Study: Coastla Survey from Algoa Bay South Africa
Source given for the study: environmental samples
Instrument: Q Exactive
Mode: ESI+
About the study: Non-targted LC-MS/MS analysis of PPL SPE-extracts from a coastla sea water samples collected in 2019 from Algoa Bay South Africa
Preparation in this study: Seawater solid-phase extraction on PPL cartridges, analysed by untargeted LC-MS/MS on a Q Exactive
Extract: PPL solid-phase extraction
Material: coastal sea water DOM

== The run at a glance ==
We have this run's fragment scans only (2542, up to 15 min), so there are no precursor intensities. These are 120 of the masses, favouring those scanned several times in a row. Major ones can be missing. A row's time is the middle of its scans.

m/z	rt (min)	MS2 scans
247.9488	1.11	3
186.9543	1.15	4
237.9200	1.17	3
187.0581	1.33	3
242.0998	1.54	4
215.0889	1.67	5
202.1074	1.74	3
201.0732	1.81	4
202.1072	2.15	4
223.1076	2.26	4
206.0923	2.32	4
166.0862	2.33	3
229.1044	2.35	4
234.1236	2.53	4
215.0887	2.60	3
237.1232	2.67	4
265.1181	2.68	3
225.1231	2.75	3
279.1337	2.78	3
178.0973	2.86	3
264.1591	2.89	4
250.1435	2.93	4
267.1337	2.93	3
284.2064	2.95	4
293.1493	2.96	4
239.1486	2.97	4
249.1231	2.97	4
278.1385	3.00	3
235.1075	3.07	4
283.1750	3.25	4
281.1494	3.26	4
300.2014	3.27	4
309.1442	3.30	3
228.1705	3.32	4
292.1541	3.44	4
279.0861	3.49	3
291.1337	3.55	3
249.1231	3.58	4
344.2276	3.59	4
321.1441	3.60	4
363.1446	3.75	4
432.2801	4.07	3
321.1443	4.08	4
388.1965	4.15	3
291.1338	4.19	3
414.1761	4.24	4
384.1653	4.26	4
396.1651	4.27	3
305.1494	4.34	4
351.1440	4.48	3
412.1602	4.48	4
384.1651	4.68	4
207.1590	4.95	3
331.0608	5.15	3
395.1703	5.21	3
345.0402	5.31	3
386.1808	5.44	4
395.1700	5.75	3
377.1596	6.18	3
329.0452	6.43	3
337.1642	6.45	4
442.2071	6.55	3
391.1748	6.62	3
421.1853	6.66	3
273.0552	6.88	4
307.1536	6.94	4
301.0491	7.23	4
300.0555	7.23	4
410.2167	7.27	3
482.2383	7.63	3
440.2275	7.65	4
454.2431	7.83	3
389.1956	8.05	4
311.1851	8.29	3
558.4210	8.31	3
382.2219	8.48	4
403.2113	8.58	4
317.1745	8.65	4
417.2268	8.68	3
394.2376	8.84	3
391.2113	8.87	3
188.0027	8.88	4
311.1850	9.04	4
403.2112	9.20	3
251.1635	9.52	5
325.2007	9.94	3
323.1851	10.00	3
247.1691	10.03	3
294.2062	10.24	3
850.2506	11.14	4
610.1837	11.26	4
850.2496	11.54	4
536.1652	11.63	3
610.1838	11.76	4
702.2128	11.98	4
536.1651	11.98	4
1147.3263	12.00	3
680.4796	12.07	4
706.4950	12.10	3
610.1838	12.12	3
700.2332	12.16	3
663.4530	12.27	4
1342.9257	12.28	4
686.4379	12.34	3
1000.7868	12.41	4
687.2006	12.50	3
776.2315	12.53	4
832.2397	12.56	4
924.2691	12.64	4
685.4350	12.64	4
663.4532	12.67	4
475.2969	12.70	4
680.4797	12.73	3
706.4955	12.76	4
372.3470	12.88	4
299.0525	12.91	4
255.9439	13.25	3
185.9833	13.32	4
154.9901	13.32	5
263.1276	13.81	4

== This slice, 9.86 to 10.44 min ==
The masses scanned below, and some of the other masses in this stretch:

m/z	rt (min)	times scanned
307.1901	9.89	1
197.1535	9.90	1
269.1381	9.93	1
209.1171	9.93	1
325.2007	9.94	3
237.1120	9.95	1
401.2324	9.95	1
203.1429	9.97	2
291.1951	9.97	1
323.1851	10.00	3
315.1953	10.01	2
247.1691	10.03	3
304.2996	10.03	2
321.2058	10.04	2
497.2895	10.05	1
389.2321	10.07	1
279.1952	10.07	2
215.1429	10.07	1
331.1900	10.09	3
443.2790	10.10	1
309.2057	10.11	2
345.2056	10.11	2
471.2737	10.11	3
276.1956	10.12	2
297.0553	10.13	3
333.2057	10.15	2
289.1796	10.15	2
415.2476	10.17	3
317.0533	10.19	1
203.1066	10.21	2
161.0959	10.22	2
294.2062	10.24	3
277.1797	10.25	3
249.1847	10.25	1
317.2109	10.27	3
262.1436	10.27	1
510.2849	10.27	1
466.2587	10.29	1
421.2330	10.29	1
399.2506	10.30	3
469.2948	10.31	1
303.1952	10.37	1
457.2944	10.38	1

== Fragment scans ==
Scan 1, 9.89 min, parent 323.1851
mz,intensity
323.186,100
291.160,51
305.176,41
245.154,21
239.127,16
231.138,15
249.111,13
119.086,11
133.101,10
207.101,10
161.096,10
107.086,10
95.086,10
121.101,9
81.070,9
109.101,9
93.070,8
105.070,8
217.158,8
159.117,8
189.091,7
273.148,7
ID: Likely formula C18H26O5 ([M+H]+, ion C18H27O5+).
Peaks: 323.186 precursor; 305.176 C18H25O4+ (loss of H2O); 291.160 C17H23O4+ (loss of CH4O); 273.148 C17H21O3+; 245.154 C16H21O2+ (loss of C2H6O3); 239.127 C13H19O4+ (loss of C5H8O); 231.138 C15H19O2+ (loss of C3H8O3); 217.158 C15H21O+ (loss of C3H6O4); 207.101 C12H15O3+ (loss of C6H12O2); 189.091 C12H13O2+ (loss of C6H14O3); 119.086 C9H11+; 109.101 C8H13+; 107.086 C8H11+; 105.070 C8H9+; 95.086 C7H11+; 93.070 C7H9+; 81.070 C6H9+

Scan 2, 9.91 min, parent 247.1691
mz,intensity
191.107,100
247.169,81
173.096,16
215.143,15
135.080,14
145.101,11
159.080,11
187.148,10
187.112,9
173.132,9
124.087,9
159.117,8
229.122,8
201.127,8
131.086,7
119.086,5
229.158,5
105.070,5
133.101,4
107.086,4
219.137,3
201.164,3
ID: Ion formula C16H23O2+; adduct and structure open.
Peaks: 247.169 precursor; 229.158 C16H21O+ (loss of H2O); 215.143 C15H19O+ (loss of CH4O); 201.127 C14H17O+ (loss of C2H6O); 191.107 C12H15O2+ (loss of C4H8); 187.148 C14H19+ (loss of C2H4O2); 187.112 C13H15O+ (loss of C3H8O); 173.132 C13H17+ (loss of C3H6O2); 159.080 C11H11O+ (loss of C5H12O); 131.086 C10H11+ (loss of C6H12O2); 119.086 C9H11+ (loss of C7H12O2); 105.070 C8H9+ (loss of C8H14O2)

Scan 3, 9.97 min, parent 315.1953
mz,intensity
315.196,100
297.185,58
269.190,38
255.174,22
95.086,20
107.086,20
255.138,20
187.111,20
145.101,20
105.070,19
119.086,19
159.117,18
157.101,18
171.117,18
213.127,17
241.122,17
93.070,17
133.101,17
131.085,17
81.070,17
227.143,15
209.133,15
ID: Ion formula C20H27O3+; adduct and structure open.
Peaks: 315.196 precursor; 297.185 C20H25O2+ (loss of H2O); 269.190 C19H25O+ (loss of CH2O2); 255.174 C18H23O+ (loss of C2H4O2); 255.138 C17H19O2+ (loss of C3H8O); 241.122 C16H17O2+ (loss of C4H10O); 227.143 C16H19O+ (loss of C4H8O2); 213.127 C15H17O+ (loss of C5H10O2); 209.133 C16H17+ (loss of C4H10O3); 187.111 C13H15O+ (loss of C7H12O2); 171.117 C13H15+ (loss of C7H12O3); 157.101 C12H13+ (loss of C8H14O3); 131.085 C10H11+ (loss of C10H16O3); 119.086 C9H11+ (loss of C11H16O3); 107.086 C8H11+; 105.070 C8H9+; 95.086 C7H11+; 93.070 C7H9+; 81.070 C6H9+

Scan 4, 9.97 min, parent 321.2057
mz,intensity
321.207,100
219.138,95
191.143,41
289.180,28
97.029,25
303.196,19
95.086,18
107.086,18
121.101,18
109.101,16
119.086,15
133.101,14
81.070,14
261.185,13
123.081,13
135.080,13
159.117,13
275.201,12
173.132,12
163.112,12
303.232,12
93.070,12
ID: Ion formula C19H29O4+; adduct and structure open.
Peaks: 321.207 precursor; 303.196 C19H27O3+ (loss of H2O); 289.180 C18H25O3+ (loss of CH4O); 275.201 C18H27O2+ (loss of CH2O2); 261.185 C17H25O2+ (loss of C2H4O2); 219.138 C14H19O2+ (loss of C5H10O2); 191.143 C13H19O+ (loss of C6H10O3); 173.132 C13H17+ (loss of C6H12O4); 163.112 C11H15O+ (loss of C8H14O3); 119.086 C9H11+; 109.101 C8H13+; 107.086 C8H11+; 97.029 C5H5O2+; 95.086 C7H11+; 93.070 C7H9+; 81.070 C6H9+

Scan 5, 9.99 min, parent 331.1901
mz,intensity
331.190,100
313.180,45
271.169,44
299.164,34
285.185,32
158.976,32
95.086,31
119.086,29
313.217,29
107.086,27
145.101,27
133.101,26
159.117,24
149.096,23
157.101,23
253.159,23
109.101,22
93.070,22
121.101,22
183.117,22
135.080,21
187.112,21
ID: Ion formula C20H27O4+; adduct and structure open.
Peaks: 331.190 precursor; 313.180 C20H25O3+ (loss of H2O); 299.164 C19H23O3+ (loss of CH4O); 285.185 C19H25O2+ (loss of CH2O2); 271.169 C18H23O2+ (loss of C2H4O2); 253.159 C18H21O+ (loss of C2H6O3); 187.112 C13H15O+ (loss of C7H12O3); 183.117 C14H15+ (loss of C6H12O4); 157.101 C12H13+ (loss of C8H14O4); 119.086 C9H11+; 109.101 C8H13+; 107.086 C8H11+; 95.086 C7H11+; 93.070 C7H9+

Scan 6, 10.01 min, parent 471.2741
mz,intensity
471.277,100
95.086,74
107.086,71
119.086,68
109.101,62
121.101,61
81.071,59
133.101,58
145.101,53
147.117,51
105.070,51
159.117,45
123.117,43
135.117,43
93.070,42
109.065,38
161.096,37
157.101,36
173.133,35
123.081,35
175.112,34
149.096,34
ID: Ion formula C28H39O6+; adduct and structure open.
Peaks: 471.277 precursor; 175.112 C12H15O+; 173.133 C13H17+; 157.101 C12H13+; 147.117 C11H15+; 135.117 C10H15+; 123.117 C9H15+; 119.086 C9H11+; 109.101 C8H13+; 109.065 C7H9O+; 107.086 C8H11+; 105.070 C8H9+; 95.086 C7H11+; 93.070 C7H9+; 81.071 C6H9+

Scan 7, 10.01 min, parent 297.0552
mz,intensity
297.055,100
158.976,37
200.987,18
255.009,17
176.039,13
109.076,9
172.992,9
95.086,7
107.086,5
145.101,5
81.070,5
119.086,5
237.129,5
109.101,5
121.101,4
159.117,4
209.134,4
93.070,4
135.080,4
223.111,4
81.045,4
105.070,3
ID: imazalil, C=CCOC(Cn1ccnc1)c1ccc(Cl)cc1Cl or a close isomer (C14H14Cl2N2O, [M+H]+). Class: Benzene and substituted derivatives.
Peaks: 297.055 precursor; 255.009 C11H9Cl2N2O+ (loss of C3H6); 200.987 C9H7Cl2O+ (loss of C5H8N2); 176.039 C11H9Cl+•; 172.992 C8H7Cl2+ (loss of C6H8N2O); 158.976 C7H5Cl2+ (loss of C7H10N2O); 119.086 C9H11+ (loss of C5H4Cl2N2O); 109.101 C8H13+ (loss of C6H2Cl2N2O); 109.076 C6H9N2+ (loss of C8H6Cl2O); 107.086 C8H11+ (loss of C6H4Cl2N2O); 105.070 C8H9+ (loss of C6H6Cl2N2O); 95.086 C7H11+; 93.070 C7H9+; 81.070 C6H9+; 81.045 C4H5N2+
Candidates for C14H14Cl2N2O [M+H]+, with the chance of each: imazalil, C=CCOC(Cn1ccnc1)c1ccc(Cl)cc1Cl (0.47); other (0.53)

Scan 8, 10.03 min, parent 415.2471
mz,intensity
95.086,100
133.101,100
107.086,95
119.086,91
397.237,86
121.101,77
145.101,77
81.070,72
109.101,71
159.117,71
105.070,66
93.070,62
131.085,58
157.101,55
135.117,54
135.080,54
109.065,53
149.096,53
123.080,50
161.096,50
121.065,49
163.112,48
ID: Ion formula C25H35O5+; adduct and structure open.
Peaks: 397.237 C25H33O4+ (loss of H2O); 163.112 C11H15O+; 157.101 C12H13+; 135.117 C10H15+; 131.085 C10H11+; 121.065 C8H9O+; 119.086 C9H11+; 109.101 C8H13+; 109.065 C7H9O+; 107.086 C8H11+; 105.070 C8H9+; 95.086 C7H11+; 93.070 C7H9+; 81.070 C6H9+

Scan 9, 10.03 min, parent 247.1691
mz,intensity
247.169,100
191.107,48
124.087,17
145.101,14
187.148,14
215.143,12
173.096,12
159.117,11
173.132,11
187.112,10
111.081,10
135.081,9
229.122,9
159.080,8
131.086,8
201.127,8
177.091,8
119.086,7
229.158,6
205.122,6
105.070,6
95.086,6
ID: Ion formula C16H23O2+; adduct and structure open.
Peaks: 247.169 precursor; 229.158 C16H21O+ (loss of H2O); 215.143 C15H19O+ (loss of CH4O); 205.122 C13H17O2+ (loss of C3H6); 201.127 C14H17O+ (loss of C2H6O); 191.107 C12H15O2+ (loss of C4H8); 187.148 C14H19+ (loss of C2H4O2); 187.112 C13H15O+ (loss of C3H8O); 177.091 C11H13O2+ (loss of C5H10); 173.132 C13H17+ (loss of C3H6O2); 159.080 C11H11O+ (loss of C5H12O); 131.086 C10H11+ (loss of C6H12O2); 119.086 C9H11+ (loss of C7H12O2); 111.081 C7H11O+ (loss of C9H12O); 105.070 C8H9+ (loss of C8H14O2); 95.086 C7H11+ (loss of C9H12O2)

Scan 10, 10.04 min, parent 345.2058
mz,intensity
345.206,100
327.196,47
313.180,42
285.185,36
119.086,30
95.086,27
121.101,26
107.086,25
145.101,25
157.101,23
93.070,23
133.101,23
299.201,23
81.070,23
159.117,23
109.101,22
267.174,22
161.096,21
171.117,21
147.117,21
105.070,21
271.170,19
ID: Ion formula C21H29O4+; adduct and structure open.
Peaks: 345.206 precursor; 327.196 C21H27O3+ (loss of H2O); 313.180 C20H25O3+ (loss of CH4O); 299.201 C20H27O2+ (loss of CH2O2); 285.185 C19H25O2+ (loss of C2H4O2); 271.170 C18H23O2+ (loss of C3H6O2); 267.174 C19H23O+ (loss of C2H6O3); 171.117 C13H15+ (loss of C8H14O4); 157.101 C12H13+ (loss of C9H16O4); 147.117 C11H15+ (loss of C10H14O4); 119.086 C9H11+; 109.101 C8H13+; 107.086 C8H11+; 105.070 C8H9+; 95.086 C7H11+; 93.070 C7H9+; 81.070 C6H9+

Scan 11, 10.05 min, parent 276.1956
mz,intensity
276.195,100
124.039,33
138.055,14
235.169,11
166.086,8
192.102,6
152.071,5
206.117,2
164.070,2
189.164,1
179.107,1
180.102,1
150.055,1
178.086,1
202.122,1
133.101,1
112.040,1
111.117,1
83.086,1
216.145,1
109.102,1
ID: Ion formula C17H26NO2+; adduct and structure open.
Peaks: 276.195 precursor; 235.169 C15H23O2+ (loss of C2H3N); 206.117 C12H16NO2+ (loss of C5H10); 192.102 C11H14NO2+ (loss of C6H12); 189.164 C14H21+ (loss of C3H5NO2); 179.107 C11H15O2+ (loss of C6H11N); 166.086 C9H12NO2+ (loss of C8H14); 164.070 C9H10NO2+ (loss of C8H16); 152.071 C8H10NO2+ (loss of C9H16); 138.055 C7H8NO2+ (loss of C10H18); 124.039 C6H6NO2+ (loss of C11H20)

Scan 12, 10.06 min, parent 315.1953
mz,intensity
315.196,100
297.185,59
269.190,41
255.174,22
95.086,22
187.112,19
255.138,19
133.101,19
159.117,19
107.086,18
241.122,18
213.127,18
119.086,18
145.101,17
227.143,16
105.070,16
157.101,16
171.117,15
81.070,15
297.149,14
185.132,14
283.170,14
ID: Ion formula C20H27O3+; adduct and structure open.
Peaks: 315.196 precursor; 297.185 C20H25O2+ (loss of H2O); 283.170 C19H23O2+ (loss of CH4O); 269.190 C19H25O+ (loss of CH2O2); 255.174 C18H23O+ (loss of C2H4O2); 255.138 C17H19O2+ (loss of C3H8O); 241.122 C16H17O2+ (loss of C4H10O); 227.143 C16H19O+ (loss of C4H8O2); 213.127 C15H17O+ (loss of C5H10O2); 187.112 C13H15O+ (loss of C7H12O2); 185.132 C14H17+ (loss of C6H10O3); 171.117 C13H15+ (loss of C7H12O3); 157.101 C12H13+ (loss of C8H14O3); 119.086 C9H11+ (loss of C11H16O3); 107.086 C8H11+; 105.070 C8H9+; 95.086 C7H11+; 81.070 C6H9+

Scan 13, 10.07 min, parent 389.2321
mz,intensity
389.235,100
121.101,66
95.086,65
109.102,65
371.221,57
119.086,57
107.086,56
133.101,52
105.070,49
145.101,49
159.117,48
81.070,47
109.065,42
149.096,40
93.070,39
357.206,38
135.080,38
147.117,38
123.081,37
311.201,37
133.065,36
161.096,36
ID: Ion formula C23H33O5+; adduct and structure open.
Peaks: 389.235 precursor; 371.221 C23H31O4+ (loss of H2O); 357.206 C22H29O4+ (loss of CH4O); 311.201 C21H27O2+ (loss of C2H6O3); 147.117 C11H15+; 133.065 C9H9O+; 119.086 C9H11+; 109.102 C8H13+; 109.065 C7H9O+; 107.086 C8H11+; 105.070 C8H9+; 95.086 C7H11+; 93.070 C7H9+; 81.070 C6H9+

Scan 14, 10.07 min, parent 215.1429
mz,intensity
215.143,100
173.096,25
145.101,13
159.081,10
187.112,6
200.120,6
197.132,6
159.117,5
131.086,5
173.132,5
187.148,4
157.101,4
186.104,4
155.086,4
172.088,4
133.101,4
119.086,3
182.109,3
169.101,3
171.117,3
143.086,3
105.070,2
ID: Ion formula C15H19O+; adduct and structure open.
Peaks: 215.143 precursor; 200.120 C14H16O+•; 197.132 C15H17+ (loss of H2O); 187.148 C14H19+ (loss of CO); 187.112 C13H15O+ (loss of C2H4); 186.104 C13H14O+•; 182.109 C14H14+•; 173.132 C13H17+ (loss of C2H2O); 172.088 C12H12O+•; 171.117 C13H15+ (loss of C2H4O); 169.101 C13H13+ (loss of C2H6O); 159.081 C11H11O+ (loss of C4H8); 157.101 C12H13+ (loss of C3H6O); 155.086 C12H11+ (loss of C3H8O); 143.086 C11H11+ (loss of C4H8O); 131.086 C10H11+ (loss of C5H8O); 119.086 C9H11+ (loss of C6H8O); 105.070 C8H9+ (loss of C7H10O)

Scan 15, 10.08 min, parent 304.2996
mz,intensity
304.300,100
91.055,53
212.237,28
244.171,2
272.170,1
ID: Ion formula C21H38N+; adduct and structure open. Class: Benzene and substituted derivatives.
Peaks: 304.300 precursor; 212.237 C14H30N+ (loss of C7H8); 91.055 C7H7+

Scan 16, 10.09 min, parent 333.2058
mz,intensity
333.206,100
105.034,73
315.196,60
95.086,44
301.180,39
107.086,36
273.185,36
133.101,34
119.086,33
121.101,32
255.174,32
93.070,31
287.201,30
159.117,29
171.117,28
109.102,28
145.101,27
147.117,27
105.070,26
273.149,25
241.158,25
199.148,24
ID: Ion formula C20H29O4+; adduct and structure open.
Peaks: 333.206 precursor; 315.196 C20H27O3+ (loss of H2O); 301.180 C19H25O3+ (loss of CH4O); 287.201 C19H27O2+ (loss of CH2O2); 273.185 C18H25O2+ (loss of C2H4O2); 273.149 C17H21O3+ (loss of C3H8O); 255.174 C18H23O+ (loss of C2H6O3); 241.158 C17H21O+ (loss of C3H8O3); 199.148 C15H19+ (loss of C5H10O4); 171.117 C13H15+ (loss of C7H14O4); 147.117 C11H15+ (loss of C9H14O4); 119.086 C9H11+; 109.102 C8H13+; 107.086 C8H11+; 105.070 C8H9+; 105.034 C7H5O+; 95.086 C7H11+; 93.070 C7H9+

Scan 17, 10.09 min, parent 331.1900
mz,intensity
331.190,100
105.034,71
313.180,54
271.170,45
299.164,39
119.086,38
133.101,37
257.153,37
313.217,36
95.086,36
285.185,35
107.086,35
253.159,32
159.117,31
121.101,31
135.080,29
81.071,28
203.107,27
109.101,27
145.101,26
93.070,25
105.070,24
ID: Ion formula C20H27O4+; adduct and structure open.
Peaks: 331.190 precursor; 313.180 C20H25O3+ (loss of H2O); 299.164 C19H23O3+ (loss of CH4O); 285.185 C19H25O2+ (loss of CH2O2); 271.170 C18H23O2+ (loss of C2H4O2); 257.153 C17H21O2+ (loss of C3H6O2); 253.159 C18H21O+ (loss of C2H6O3); 203.107 C13H15O2+ (loss of C7H12O2); 119.086 C9H11+; 109.101 C8H13+; 107.086 C8H11+; 105.070 C8H9+; 105.034 C7H5O+; 95.086 C7H11+; 93.070 C7H9+; 81.071 C6H9+

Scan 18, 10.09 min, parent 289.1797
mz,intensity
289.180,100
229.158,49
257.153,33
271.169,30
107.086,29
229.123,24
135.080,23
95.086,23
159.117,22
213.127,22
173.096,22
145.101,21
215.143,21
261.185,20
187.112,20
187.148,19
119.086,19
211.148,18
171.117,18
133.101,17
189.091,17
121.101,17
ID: Ion formula C18H25O3+; adduct and structure open.
Peaks: 289.180 precursor; 271.169 C18H23O2+ (loss of H2O); 261.185 C17H25O2+ (loss of CO); 257.153 C17H21O2+ (loss of CH4O); 229.158 C16H21O+ (loss of C2H4O2); 229.123 C15H17O2+ (loss of C3H8O); 215.143 C15H19O+ (loss of C3H6O2); 213.127 C15H17O+ (loss of C3H8O2); 211.148 C16H19+ (loss of C2H6O3); 189.091 C12H13O2+ (loss of C6H12O); 187.148 C14H19+ (loss of C4H6O3); 187.112 C13H15O+ (loss of C5H10O2); 171.117 C13H15+ (loss of C5H10O3); 119.086 C9H11+ (loss of C9H14O3); 107.086 C8H11+ (loss of C10H14O3); 95.086 C7H11+ (loss of C11H14O3)

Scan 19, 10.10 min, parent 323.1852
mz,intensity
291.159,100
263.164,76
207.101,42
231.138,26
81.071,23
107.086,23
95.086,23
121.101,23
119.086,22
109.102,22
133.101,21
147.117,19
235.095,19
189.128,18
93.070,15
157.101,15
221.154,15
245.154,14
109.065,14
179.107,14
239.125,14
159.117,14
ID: Likely formula C18H26O5 ([M+H]+, ion C18H27O5+).
Peaks: 291.159 C17H23O4+ (loss of CH4O); 263.164 C16H23O3+ (loss of C2H4O2); 245.154 C16H21O2+ (loss of C2H6O3); 231.138 C15H19O2+ (loss of C3H8O3); 221.154 C14H21O2+ (loss of C4H6O3); 207.101 C12H15O3+ (loss of C6H12O2); 189.128 C13H17O+ (loss of C5H10O4); 179.107 C11H15O2+ (loss of C7H12O3); 157.101 C12H13+ (loss of C6H14O5); 147.117 C11H15+ (loss of C7H12O5); 119.086 C9H11+; 109.102 C8H13+; 109.065 C7H9O+; 107.086 C8H11+; 95.086 C7H11+; 93.070 C7H9+; 81.071 C6H9+

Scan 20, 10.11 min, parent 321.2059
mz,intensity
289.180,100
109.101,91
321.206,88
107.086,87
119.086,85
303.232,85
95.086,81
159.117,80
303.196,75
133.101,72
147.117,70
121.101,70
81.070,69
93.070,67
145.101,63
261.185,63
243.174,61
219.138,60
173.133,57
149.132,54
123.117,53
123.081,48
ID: Ion formula C19H29O4+; adduct and structure open.
Peaks: 321.206 precursor; 303.196 C19H27O3+ (loss of H2O); 289.180 C18H25O3+ (loss of CH4O); 261.185 C17H25O2+ (loss of C2H4O2); 243.174 C17H23O+ (loss of C2H6O3); 219.138 C14H19O2+ (loss of C5H10O2); 173.133 C13H17+ (loss of C6H12O4); 149.132 C11H17+ (loss of C8H12O4); 147.117 C11H15+ (loss of C8H14O4); 123.117 C9H15+ (loss of C10H14O4); 119.086 C9H11+; 109.101 C8H13+; 107.086 C8H11+; 95.086 C7H11+; 93.070 C7H9+; 81.070 C6H9+

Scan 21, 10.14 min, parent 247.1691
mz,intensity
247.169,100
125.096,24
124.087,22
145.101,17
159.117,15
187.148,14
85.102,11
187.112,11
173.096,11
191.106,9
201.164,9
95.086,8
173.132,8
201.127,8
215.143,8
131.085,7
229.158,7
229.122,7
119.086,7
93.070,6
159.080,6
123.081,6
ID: Ion formula C16H23O2+; adduct and structure open.
Peaks: 247.169 precursor; 229.158 C16H21O+ (loss of H2O); 215.143 C15H19O+ (loss of CH4O); 201.164 C15H21+ (loss of CH2O2); 201.127 C14H17O+ (loss of C2H6O); 191.106 C12H15O2+ (loss of C4H8); 187.148 C14H19+ (loss of C2H4O2); 187.112 C13H15O+ (loss of C3H8O); 173.132 C13H17+ (loss of C3H6O2); 159.080 C11H11O+ (loss of C5H12O); 131.085 C10H11+ (loss of C6H12O2); 125.096 C8H13O+ (loss of C8H10O); 119.086 C9H11+ (loss of C7H12O2); 95.086 C7H11+ (loss of C9H12O2); 93.070 C7H9+ (loss of C9H14O2); 85.102 C6H13+ (loss of C10H10O2)

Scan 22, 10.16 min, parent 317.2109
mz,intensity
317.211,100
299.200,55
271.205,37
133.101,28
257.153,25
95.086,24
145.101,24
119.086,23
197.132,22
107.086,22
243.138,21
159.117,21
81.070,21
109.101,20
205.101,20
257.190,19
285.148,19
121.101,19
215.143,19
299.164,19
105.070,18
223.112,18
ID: [M+H]+ of C20H28O3; best candidate, uncertain: CC1=CCCC2(C)OC2CCC(C)=CC2OC(=O)C(C)=C2CC1.
Peaks: 317.211 precursor; 299.200 C20H27O2+ (loss of H2O); 271.205 C19H27O+ (loss of CH2O2); 257.190 C18H25O+ (loss of C2H4O2); 257.153 C17H21O2+ (loss of C3H8O); 243.138 C16H19O2+ (loss of C4H10O); 215.143 C15H19O+ (loss of C5H10O2); 197.132 C15H17+ (loss of C5H12O3); 119.086 C9H11+ (loss of C11H18O3); 109.101 C8H13+; 107.086 C8H11+; 105.070 C8H9+; 95.086 C7H11+; 81.070 C6H9+
Candidates for C20H28O3 [M+H]+, with the chance of each: CC1=CCCC2(C)OC2CCC(C)=CC2OC(=O)C(C)=C2CC1 (0.50); other (0.50)

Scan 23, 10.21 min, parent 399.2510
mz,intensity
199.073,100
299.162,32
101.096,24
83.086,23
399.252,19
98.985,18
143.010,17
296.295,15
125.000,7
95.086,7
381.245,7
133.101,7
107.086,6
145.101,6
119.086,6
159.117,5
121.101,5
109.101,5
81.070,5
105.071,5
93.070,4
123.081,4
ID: Likely Tri(butoxyethyl)phosphate, CCCCOCCOP(=O)(OCCOCCCC)OCCOCCCC (C18H39O7P, [M+H]+). Class: Organic phosphoric acids and derivatives.
Peaks: 399.252 precursor; 299.162 C12H28O6P+ (loss of C6H12O); 199.073 C6H16O5P+; 143.010 C2H8O5P+; 125.000 C2H6O4P+; 119.086 C9H11+; 109.101 C8H13+; 107.086 C8H11+; 105.071 C8H9+; 101.096 C6H13O+; 98.985 H4O4P+; 95.086 C7H11+; 93.070 C7H9+; 83.086 C6H11+; 81.070 C6H9+
Candidates for C18H39O7P [M+H]+, with the chance of each: Tri(butoxyethyl)phosphate, CCCCOCCOP(=O)(OCCOCCCC)OCCOCCCC (0.88); other (0.12)

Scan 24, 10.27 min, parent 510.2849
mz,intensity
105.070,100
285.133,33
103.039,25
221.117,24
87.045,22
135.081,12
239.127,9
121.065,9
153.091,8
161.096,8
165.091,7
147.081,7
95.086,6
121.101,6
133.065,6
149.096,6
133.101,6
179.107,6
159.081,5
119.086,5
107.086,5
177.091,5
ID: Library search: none. Tentative formulas, best first: C30H40NO6+, score 0.85. Under C30H40NO6+: assigned ions: 285.133 C14H21O6+, 221.117 C13H17O3+, 179.107 C11H15O2+, 177.091 C11H13O2+, 165.091 C10H13O2+, 159.081 C11H11O+, 153.091 C9H13O2+, 147.081 C10H11O+, 133.065 C9H9O+, 121.065 C8H9O+, 119.086 C9H11+, 107.086 C8H11+, 105.070 C8H9+, 103.039 C4H7O3+, 95.086 C7H11+, 87.045 C4H7O2+.

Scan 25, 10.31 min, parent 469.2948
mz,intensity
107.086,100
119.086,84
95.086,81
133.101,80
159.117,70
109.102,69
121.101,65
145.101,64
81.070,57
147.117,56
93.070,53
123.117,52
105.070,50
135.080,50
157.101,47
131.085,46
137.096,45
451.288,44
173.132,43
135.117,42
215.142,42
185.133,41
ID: Tentative composition C29H41O5+.
Peaks: 215.142 C15H19O+; 185.133 C14H17+; 173.132 C13H17+; 157.101 C12H13+; 147.117 C11H15+; 137.096 C9H13O+; 135.117 C10H15+; 131.085 C10H11+; 123.117 C9H15+; 119.086 C9H11+; 109.102 C8H13+; 107.086 C8H11+; 105.070 C8H9+; 95.086 C7H11+; 93.070 C7H9+; 81.070 C6H9+

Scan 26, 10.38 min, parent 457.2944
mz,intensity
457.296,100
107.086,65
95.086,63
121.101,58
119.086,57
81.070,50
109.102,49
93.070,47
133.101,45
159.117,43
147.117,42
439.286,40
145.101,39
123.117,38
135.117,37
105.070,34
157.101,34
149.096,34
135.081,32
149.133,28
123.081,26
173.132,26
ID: [M+H-H2O]+ of C28H42O6; best candidate, uncertain: Ambruticin, CCC1OC(C(C)=CC(C)C=CC2C(C)C2C=CC2OC(CC(=O)O)CC(O)C2O)CC=C1C.
Peaks: 457.296 precursor; 439.286 C28H39O4+ (loss of H2O); 173.132 C13H17+; 157.101 C12H13+; 149.133 C11H17+; 147.117 C11H15+; 135.117 C10H15+; 123.117 C9H15+; 119.086 C9H11+; 109.102 C8H13+; 107.086 C8H11+; 105.070 C8H9+; 95.086 C7H11+; 93.070 C7H9+; 81.070 C6H9+
Candidates for C28H42O6 [M+H-H2O]+, with the chance of each: Ambruticin, CCC1OC(C(C)=CC(C)C=CC2C(C)C2C=CC2OC(CC(=O)O)CC(O)C2O)CC=C1C (0.65); other (0.35)

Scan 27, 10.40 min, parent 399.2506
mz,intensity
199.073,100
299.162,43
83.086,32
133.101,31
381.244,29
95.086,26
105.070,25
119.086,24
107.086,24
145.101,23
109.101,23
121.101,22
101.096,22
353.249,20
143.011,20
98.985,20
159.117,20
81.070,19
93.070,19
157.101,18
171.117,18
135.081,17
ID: Likely Tri(butoxyethyl)phosphate, CCCCOCCOP(=O)(OCCOCCCC)OCCOCCCC (C18H39O7P, [M+H]+). Class: Organic phosphoric acids and derivatives. A better scan would help confirm this.
Peaks: 299.162 C12H28O6P+ (loss of C6H12O); 199.073 C6H16O5P+; 171.117 C13H15+; 157.101 C12H13+; 143.011 C2H8O5P+; 119.086 C9H11+; 109.101 C8H13+; 107.086 C8H11+; 105.070 C8H9+; 101.096 C6H13O+; 98.985 H4O4P+; 95.086 C7H11+; 93.070 C7H9+; 83.086 C6H11+; 81.070 C6H9+
Candidates for C18H39O7P [M+H]+, with the chance of each: Tri(butoxyethyl)phosphate, CCCCOCCOP(=O)(OCCOCCCC)OCCOCCCC (0.87); other (0.13)

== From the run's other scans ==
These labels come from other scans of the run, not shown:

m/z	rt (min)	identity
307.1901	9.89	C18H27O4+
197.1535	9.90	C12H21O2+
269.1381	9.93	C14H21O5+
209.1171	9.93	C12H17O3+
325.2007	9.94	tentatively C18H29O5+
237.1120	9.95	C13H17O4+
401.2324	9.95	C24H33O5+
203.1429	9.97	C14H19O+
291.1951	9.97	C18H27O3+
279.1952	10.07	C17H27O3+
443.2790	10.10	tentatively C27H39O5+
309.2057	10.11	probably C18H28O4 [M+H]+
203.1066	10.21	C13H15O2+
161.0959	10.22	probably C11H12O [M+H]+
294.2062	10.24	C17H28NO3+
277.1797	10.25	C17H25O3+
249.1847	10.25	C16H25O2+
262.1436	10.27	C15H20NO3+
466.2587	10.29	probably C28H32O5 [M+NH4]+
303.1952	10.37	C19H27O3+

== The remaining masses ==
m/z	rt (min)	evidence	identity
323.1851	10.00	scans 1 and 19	probably C18H26O5 [M+H]+
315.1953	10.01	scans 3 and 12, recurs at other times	C20H27O3+ (perhaps background, or a peak's tail)
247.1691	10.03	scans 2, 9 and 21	C16H23O2+
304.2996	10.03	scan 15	C21H38N+
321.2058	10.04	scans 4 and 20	C19H29O4+
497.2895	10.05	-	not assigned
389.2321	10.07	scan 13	C23H33O5+
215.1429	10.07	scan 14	C15H19O+
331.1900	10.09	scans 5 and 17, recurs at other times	C20H27O4+ (perhaps background, or a peak's tail)
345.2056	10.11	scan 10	C21H29O4+
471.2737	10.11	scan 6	C28H39O6+
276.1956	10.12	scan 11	C17H26NO2+
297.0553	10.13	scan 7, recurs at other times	imazalil or an isomer, C14H14Cl2N2O [M+H]+ (perhaps background, or a peak's tail)
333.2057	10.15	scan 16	C20H29O4+
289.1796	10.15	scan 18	C18H25O3+
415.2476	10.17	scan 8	C25H35O5+
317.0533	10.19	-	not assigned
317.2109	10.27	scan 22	tentatively CC1=CCCC2(C)OC2CCC(C)=CC2OC(=O)C(C)=C2CC1, C20H28O3 [M+H]+
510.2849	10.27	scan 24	not assigned
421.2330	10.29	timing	probably [M+Na]+ of the molecule that gives 399.2506 (likely Tri(butoxyethyl)phosphate), usually a lab contaminant
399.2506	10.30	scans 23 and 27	likely Tri(butoxyethyl)phosphate, C18H39O7P [M+H]+, usually a lab contaminant
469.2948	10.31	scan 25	tentatively C29H41O5+
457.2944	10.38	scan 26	tentatively Ambruticin, C28H42O6 [M+H-H2O]+

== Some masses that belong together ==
- At 10.30 min, 2 masses probably come from one molecule, likely Tri(butoxyethyl)phosphate (C18H39O7P), usually a lab contaminant: 399.2506 [M+H]+ and 421.2330 [M+Na]+.